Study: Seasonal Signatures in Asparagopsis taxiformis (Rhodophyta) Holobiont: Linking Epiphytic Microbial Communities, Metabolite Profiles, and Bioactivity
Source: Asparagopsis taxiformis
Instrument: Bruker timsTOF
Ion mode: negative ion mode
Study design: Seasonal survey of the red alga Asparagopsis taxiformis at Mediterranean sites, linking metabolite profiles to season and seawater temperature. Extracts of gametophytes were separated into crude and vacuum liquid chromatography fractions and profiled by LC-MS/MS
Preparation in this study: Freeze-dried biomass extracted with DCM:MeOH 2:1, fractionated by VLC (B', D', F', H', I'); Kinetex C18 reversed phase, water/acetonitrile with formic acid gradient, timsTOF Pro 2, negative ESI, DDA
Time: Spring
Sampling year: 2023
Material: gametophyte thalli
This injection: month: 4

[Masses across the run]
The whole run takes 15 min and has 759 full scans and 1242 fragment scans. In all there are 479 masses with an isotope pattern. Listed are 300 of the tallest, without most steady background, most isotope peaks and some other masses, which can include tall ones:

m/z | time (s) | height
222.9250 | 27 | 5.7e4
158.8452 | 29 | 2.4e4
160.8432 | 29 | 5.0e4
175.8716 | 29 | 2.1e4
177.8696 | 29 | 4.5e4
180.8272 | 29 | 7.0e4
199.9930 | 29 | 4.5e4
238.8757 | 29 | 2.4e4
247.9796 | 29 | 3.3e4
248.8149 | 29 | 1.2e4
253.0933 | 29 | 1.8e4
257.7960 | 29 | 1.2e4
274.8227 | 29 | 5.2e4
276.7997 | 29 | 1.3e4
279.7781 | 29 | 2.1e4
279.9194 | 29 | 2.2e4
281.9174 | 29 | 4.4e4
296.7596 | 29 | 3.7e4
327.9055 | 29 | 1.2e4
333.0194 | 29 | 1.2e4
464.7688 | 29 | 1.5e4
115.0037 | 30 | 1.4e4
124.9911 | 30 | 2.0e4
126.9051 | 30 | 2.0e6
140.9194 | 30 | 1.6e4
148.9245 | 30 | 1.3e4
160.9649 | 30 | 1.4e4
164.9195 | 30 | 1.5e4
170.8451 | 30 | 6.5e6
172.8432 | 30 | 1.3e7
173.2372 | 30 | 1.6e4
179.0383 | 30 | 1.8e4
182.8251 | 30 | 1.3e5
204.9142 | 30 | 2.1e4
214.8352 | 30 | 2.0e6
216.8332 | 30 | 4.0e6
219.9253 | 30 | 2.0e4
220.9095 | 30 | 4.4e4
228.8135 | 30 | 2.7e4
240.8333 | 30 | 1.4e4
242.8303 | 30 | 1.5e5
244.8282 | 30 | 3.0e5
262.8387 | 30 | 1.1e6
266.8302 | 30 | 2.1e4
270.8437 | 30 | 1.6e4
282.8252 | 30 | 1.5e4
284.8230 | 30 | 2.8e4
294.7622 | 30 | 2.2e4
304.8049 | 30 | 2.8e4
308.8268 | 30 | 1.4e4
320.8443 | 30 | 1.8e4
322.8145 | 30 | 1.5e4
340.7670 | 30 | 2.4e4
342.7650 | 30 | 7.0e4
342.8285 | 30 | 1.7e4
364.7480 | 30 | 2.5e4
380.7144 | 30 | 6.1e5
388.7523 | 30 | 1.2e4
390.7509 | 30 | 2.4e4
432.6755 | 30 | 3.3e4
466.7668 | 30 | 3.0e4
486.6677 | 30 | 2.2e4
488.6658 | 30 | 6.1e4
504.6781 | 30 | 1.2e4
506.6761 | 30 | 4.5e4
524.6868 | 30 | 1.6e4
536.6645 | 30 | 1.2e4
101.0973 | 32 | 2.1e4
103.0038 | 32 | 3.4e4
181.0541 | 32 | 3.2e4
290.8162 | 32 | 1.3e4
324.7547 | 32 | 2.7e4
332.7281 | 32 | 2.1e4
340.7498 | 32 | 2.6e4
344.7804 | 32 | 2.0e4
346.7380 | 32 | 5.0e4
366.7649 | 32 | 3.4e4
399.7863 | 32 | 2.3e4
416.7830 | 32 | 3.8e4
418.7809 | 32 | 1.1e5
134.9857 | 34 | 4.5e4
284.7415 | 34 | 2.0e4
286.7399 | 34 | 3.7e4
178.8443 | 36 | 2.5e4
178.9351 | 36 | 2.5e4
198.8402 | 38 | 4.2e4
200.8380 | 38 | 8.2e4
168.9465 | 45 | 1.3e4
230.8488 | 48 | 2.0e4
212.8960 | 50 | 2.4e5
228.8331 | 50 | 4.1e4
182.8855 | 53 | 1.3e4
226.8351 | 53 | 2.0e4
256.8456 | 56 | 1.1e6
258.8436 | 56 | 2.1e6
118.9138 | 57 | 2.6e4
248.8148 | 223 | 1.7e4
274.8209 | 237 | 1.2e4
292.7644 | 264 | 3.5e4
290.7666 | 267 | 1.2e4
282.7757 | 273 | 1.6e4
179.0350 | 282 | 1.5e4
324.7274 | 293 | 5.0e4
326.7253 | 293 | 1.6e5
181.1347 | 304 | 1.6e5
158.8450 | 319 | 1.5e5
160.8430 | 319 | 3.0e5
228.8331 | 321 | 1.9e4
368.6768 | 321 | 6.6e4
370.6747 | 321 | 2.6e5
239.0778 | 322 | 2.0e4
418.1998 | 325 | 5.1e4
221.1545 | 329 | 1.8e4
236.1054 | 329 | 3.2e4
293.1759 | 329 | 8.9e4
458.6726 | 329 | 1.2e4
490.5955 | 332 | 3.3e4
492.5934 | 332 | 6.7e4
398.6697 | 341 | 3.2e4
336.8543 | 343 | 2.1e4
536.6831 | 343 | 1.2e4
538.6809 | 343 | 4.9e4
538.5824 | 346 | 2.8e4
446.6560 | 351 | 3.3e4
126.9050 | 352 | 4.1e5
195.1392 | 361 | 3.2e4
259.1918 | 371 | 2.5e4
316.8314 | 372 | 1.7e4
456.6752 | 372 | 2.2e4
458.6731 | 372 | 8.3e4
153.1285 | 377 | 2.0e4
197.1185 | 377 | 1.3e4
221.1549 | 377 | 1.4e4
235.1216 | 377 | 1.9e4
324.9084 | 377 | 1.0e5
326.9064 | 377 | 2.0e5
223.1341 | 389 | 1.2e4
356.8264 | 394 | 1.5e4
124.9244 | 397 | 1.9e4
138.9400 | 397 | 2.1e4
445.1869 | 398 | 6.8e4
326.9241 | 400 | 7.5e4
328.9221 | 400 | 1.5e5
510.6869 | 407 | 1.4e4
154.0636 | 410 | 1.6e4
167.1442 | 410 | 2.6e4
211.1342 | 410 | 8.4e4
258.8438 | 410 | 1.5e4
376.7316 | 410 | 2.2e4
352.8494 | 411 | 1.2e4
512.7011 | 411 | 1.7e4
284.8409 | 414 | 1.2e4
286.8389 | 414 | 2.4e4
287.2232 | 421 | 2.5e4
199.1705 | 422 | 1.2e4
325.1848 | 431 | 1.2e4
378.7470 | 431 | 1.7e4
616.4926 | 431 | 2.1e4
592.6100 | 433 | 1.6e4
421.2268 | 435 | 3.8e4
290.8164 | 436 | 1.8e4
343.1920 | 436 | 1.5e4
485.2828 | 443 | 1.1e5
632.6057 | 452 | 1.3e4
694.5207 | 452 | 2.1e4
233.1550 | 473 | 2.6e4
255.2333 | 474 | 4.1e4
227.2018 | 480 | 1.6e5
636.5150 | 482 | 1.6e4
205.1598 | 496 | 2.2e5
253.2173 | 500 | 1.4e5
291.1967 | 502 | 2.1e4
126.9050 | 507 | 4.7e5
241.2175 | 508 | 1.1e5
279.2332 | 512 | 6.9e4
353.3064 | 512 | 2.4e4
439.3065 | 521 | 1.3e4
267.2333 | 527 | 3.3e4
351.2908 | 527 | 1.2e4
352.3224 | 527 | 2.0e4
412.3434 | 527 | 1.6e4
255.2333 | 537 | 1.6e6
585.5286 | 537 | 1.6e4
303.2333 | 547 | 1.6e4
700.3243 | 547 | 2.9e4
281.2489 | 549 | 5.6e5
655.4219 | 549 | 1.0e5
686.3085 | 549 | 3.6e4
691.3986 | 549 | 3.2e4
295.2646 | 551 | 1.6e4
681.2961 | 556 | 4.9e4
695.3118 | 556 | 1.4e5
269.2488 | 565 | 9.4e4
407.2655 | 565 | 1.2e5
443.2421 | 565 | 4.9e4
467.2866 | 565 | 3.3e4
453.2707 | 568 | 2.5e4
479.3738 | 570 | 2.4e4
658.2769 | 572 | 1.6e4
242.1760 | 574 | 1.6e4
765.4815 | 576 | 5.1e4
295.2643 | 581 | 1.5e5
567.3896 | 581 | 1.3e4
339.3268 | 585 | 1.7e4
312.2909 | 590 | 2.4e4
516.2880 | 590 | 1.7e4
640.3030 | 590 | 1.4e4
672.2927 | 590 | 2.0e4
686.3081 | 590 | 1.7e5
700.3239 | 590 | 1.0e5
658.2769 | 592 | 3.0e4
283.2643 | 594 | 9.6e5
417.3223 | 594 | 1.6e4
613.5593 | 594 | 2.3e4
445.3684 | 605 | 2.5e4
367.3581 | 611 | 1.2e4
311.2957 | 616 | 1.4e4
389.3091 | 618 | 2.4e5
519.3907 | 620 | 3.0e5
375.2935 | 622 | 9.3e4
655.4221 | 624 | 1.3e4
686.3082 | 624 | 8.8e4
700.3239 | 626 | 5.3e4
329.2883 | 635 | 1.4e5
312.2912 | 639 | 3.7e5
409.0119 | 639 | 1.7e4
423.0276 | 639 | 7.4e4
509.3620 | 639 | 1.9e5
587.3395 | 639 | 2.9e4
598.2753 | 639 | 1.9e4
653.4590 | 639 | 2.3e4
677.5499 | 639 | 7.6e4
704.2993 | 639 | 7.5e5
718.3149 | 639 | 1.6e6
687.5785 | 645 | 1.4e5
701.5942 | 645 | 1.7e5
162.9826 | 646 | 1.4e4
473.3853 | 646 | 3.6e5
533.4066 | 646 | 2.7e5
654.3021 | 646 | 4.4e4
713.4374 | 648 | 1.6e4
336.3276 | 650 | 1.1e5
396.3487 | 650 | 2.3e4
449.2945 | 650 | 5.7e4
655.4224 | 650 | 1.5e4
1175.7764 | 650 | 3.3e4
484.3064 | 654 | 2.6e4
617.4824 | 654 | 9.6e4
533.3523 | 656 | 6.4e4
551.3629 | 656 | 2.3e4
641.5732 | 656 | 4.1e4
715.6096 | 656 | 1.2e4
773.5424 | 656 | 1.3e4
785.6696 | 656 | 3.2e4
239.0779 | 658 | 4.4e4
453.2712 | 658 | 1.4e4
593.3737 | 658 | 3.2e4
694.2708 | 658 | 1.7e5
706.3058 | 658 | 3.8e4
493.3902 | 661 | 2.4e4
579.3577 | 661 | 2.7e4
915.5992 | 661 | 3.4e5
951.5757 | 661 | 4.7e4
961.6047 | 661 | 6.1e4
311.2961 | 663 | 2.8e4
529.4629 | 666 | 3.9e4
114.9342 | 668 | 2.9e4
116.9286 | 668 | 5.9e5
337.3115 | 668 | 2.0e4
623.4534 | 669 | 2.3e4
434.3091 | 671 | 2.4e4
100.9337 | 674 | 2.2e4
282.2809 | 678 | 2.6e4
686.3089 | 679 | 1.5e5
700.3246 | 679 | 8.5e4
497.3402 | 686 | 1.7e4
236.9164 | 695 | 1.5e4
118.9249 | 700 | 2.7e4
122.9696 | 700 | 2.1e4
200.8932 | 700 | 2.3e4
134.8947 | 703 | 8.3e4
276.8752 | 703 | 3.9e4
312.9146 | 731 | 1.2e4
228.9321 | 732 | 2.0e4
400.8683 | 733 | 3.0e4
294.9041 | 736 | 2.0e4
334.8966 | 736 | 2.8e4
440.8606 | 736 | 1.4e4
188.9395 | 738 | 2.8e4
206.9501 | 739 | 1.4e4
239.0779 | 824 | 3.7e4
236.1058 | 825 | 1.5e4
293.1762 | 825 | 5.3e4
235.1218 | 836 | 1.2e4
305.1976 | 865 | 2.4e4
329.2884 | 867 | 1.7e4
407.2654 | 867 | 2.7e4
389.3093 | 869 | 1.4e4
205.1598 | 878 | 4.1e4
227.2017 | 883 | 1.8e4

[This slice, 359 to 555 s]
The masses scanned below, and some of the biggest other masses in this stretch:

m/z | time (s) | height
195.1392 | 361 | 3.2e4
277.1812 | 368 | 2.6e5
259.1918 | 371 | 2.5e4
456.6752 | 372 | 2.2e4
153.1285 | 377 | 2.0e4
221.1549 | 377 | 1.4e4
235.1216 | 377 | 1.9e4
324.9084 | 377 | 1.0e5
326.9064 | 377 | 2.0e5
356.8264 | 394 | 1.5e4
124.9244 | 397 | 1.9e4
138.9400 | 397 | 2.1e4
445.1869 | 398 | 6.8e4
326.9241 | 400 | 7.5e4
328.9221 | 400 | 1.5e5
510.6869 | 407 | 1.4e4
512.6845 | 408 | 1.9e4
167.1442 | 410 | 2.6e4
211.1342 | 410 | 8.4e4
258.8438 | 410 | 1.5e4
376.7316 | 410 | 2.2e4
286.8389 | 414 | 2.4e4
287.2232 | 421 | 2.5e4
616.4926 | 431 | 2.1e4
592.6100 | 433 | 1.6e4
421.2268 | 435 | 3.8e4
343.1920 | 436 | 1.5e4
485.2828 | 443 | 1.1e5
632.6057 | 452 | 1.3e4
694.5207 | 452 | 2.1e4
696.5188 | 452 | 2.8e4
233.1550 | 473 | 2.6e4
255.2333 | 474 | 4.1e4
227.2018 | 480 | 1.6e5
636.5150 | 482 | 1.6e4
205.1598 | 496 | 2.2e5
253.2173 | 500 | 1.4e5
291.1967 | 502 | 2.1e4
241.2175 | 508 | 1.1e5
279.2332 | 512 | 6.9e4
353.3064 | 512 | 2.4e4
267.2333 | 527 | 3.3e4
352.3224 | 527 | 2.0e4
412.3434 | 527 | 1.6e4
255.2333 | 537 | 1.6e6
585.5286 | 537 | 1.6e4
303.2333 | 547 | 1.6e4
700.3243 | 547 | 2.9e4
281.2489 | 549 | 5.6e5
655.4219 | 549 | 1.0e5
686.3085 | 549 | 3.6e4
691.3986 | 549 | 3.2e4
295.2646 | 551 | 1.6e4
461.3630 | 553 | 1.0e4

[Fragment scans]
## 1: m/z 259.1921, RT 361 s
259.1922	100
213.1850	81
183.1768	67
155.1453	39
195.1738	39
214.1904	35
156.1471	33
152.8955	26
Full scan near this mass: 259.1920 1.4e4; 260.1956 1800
The ion is C14H27O4-. A better scan would help confirm this.

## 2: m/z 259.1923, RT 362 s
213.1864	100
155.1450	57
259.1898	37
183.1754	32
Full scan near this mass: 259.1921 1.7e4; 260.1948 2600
The ion is C14H27O4-. (p = 1.00).
Assigned peaks:
- 155.1450: C10H19O-
- 183.1754: C12H23O-
- 213.1864: C13H25O2-
- 259.1898: C14H27O4- precursor

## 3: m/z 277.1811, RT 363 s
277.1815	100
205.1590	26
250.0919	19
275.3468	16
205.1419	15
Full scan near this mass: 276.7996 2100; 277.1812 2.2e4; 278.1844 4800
Ion C17H25O3-, likely [M-H]- of C17H26O3; structure open.

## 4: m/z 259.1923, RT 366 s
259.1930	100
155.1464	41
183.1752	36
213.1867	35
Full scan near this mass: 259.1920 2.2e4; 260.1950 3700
The ion is C14H27O4-. (p = 1.00).
Assigned peaks:
- 183.1752: C12H23O-
- 213.1867: C13H25O2-
- 259.1930: C14H27O4- precursor

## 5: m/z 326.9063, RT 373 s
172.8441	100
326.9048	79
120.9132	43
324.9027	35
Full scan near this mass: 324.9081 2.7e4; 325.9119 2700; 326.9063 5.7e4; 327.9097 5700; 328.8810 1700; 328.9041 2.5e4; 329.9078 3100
Reads as inorganic or metal-containing ion. A better scan would help confirm this. (p = 0.78)

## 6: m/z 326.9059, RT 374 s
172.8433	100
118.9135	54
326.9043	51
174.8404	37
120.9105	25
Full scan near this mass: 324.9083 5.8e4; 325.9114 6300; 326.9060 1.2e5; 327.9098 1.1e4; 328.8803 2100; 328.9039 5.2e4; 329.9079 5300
Reads as inorganic or metal-containing ion. (p = 0.80)

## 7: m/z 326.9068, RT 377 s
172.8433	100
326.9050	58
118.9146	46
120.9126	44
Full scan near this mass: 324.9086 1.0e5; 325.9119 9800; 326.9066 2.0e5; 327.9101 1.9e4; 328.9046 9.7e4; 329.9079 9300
Reads as inorganic or metal-containing ion. (p = 0.80)

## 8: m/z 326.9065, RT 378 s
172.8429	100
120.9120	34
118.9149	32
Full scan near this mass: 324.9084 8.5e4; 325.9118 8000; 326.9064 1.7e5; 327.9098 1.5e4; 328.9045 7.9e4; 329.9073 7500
Reads as inorganic or metal-containing ion. (p = 0.80)

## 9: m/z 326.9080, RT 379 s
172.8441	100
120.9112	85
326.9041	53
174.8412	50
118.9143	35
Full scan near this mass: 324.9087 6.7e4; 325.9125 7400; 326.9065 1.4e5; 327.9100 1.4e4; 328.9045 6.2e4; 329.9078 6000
Reads as inorganic or metal-containing ion. (p = 0.80)

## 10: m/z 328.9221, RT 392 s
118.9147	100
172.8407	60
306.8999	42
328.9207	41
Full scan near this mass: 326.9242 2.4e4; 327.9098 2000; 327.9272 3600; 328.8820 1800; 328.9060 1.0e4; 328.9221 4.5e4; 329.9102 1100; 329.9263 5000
Reads as inorganic or metal-containing ion. A better scan would help confirm this. (p = 0.78)

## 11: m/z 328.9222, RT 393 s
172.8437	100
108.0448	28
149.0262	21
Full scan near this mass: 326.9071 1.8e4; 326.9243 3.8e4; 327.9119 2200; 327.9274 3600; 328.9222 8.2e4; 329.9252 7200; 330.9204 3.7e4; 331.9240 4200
Reads as inorganic or metal-containing ion. A better scan would help confirm this. (p = 0.78)

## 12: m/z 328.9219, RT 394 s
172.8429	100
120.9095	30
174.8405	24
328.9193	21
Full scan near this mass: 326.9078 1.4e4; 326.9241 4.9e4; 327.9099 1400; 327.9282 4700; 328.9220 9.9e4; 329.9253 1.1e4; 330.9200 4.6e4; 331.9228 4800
Reads as inorganic or metal-containing ion. A better scan would help confirm this. (p = 0.78)

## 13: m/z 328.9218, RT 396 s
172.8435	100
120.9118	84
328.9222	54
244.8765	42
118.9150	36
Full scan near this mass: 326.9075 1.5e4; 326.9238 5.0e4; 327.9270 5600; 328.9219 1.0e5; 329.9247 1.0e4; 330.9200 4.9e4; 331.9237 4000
Reads as inorganic or metal-containing ion. (p = 0.80)

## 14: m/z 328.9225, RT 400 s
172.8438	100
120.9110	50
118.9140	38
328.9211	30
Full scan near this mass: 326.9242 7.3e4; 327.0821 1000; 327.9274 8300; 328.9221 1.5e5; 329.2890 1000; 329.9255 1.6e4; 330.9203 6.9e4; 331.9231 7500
Reads as inorganic or metal-containing ion. (p = 0.80)

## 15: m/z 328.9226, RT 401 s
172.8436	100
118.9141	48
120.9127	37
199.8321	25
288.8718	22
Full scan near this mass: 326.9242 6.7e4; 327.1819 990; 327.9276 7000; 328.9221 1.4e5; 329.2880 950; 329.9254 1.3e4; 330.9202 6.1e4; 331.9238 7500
Reads as inorganic or metal-containing ion. (p = 0.80)

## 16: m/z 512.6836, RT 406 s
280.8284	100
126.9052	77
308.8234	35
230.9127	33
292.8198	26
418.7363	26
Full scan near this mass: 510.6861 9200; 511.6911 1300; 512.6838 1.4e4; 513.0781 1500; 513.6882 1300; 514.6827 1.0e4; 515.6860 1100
Reads as inorganic or metal-containing ion. (p = 0.80)

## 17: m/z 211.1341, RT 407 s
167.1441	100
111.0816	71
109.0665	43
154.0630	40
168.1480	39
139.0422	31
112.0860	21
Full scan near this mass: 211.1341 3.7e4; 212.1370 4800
Ion C12H19O3-, likely [M-H]- of C12H20O3; structure open. (p = 0.97).
Ranked candidates for C12H20O3 [M-H]-:
- 2-tert-butyl-5,5-dimethyl-4-oxohex-2-enoic acid, CC(C)(C)C(=O)C=C(C(=O)O)C(C)(C)C, p=6%
- 3,3-bis(2-methylpropyl)oxolane-2,5-dione, CC(C)CC1(CC(C)C)CC(=O)OC1=O, p=6%
- 3,5-ditert-butyl-5-hydroxyfuran-2-one, CC(C)(C)C1=CC(O)(C(C)(C)C)OC1=O, p=6%
- 3,4-ditert-butyloxolane-2,5-dione, CC(C)(C)C1C(=O)OC(=O)C1C(C)(C)C, p=3%
- something else, p=79%
Assigned peaks:
- 109.0665: C7H9O-
- 111.0816: C7H11O-
- 154.0630: C8H10O3-•
- 167.1441: C11H19O-

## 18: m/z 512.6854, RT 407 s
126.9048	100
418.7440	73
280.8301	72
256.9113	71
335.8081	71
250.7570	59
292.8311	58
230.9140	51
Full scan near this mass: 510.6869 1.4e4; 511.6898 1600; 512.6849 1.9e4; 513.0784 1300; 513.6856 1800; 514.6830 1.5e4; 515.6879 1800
Reads as inorganic or metal-containing ion. A better scan would help confirm this. (p = 0.78)

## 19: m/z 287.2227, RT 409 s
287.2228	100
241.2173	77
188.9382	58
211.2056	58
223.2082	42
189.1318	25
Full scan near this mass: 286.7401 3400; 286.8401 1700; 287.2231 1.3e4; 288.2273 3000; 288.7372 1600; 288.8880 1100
Best ion formula, uncertain: C16H31O4-. A better scan would help confirm this.

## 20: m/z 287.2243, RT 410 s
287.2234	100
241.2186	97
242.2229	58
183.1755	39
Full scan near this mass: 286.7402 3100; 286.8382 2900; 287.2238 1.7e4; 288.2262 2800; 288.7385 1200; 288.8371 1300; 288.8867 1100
Best ion formula, uncertain: C16H31O4-.

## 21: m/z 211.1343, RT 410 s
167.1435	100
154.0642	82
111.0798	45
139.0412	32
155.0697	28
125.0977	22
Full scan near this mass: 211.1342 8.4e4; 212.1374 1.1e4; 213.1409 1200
Ion C12H19O3-, likely [M-H]- of C12H20O3; structure open. (p = 0.97).
Ranked candidates for C12H20O3 [M-H]-:
- 2-tert-butyl-5,5-dimethyl-4-oxohex-2-enoic acid, CC(C)(C)C(=O)C=C(C(=O)O)C(C)(C)C, p=6%
- 3,3-bis(2-methylpropyl)oxolane-2,5-dione, CC(C)CC1(CC(C)C)CC(=O)OC1=O, p=6%
- 3,5-ditert-butyl-5-hydroxyfuran-2-one, CC(C)(C)C1=CC(O)(C(C)(C)C)OC1=O, p=6%
- 3,4-ditert-butyloxolane-2,5-dione, CC(C)(C)C1C(=O)OC(=O)C1C(C)(C)C, p=3%
- something else, p=79%
Assigned peaks:
- 125.0977: C8H13O-
- 154.0642: C8H10O3-•
- 167.1435: C11H19O-

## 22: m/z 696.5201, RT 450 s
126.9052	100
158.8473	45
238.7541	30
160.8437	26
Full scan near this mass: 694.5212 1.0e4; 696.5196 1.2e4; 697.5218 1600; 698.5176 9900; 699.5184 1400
Reads as inorganic or metal-containing ion. (p = 0.80)

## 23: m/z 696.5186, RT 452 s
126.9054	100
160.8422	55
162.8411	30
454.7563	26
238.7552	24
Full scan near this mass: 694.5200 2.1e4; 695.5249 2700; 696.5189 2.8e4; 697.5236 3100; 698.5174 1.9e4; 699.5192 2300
Reads as inorganic or metal-containing ion. (p = 0.80)

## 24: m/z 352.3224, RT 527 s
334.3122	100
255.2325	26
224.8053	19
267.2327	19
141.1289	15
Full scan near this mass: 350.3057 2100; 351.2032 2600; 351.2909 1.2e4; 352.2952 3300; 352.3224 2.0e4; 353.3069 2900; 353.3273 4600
The ion is C22H42NO2-. (p = 0.96).
Assigned peaks:
- 141.1289: C9H17O-
- 255.2325: C16H31O2-
- 267.2327: C17H31O2-
- 334.3122: C22H40NO-

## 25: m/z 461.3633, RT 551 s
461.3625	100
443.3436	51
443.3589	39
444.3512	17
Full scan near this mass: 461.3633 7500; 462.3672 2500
Best ion formula, uncertain: C29H49O4-.

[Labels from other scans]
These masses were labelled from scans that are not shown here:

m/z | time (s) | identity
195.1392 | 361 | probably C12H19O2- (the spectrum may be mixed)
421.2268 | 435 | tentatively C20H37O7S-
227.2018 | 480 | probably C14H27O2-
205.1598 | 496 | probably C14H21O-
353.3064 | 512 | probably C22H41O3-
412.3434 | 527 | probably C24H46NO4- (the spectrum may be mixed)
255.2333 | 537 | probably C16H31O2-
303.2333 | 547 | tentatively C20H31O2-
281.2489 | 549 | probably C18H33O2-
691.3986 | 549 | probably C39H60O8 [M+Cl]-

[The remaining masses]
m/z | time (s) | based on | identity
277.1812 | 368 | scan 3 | probably C17H26O3 [M-H]-
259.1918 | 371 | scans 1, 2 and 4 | probably C14H27O4-
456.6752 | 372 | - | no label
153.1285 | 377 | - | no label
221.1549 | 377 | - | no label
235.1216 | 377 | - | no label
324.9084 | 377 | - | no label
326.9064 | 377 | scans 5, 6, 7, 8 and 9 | probably an inorganic or metal-containing ion
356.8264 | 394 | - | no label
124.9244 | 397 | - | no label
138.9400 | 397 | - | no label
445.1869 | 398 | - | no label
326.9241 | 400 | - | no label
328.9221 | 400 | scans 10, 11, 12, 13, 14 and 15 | probably an inorganic or metal-containing ion
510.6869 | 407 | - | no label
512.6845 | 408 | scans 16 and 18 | probably an inorganic or metal-containing ion
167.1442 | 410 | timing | probably an in-source fragment of the molecule that gives 211.1342 (C12H20O3)
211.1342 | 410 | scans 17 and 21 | probably C12H20O3 [M-H]-
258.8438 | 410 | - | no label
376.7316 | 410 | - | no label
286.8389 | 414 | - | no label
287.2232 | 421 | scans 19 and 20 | tentatively C16H31O4-
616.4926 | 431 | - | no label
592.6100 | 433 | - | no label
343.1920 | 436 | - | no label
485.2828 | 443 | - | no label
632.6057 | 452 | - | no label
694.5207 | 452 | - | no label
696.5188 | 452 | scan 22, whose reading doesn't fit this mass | no label
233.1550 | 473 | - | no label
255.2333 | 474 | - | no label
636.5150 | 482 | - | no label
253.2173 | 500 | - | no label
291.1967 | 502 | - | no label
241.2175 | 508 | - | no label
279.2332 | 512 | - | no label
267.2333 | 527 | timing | probably an in-source fragment of the molecule that gives 352.3224 (C22H42NO2-)
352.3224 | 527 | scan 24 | C22H42NO2-
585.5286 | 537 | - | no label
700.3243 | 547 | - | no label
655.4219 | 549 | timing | probably [M-H]- of the molecule that gives 691.3986 (C39H60O8)
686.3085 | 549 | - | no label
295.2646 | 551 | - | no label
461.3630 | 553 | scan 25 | tentatively C29H49O4-

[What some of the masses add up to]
- At 410 s, 2 masses probably come from one molecule, C12H20O3: 211.1342 [M-H]- and 167.1442 fragment.
- At 549 s, 2 masses probably come from one molecule, C39H60O8: 691.3986 [M+Cl]- and 655.4219 [M-H]-.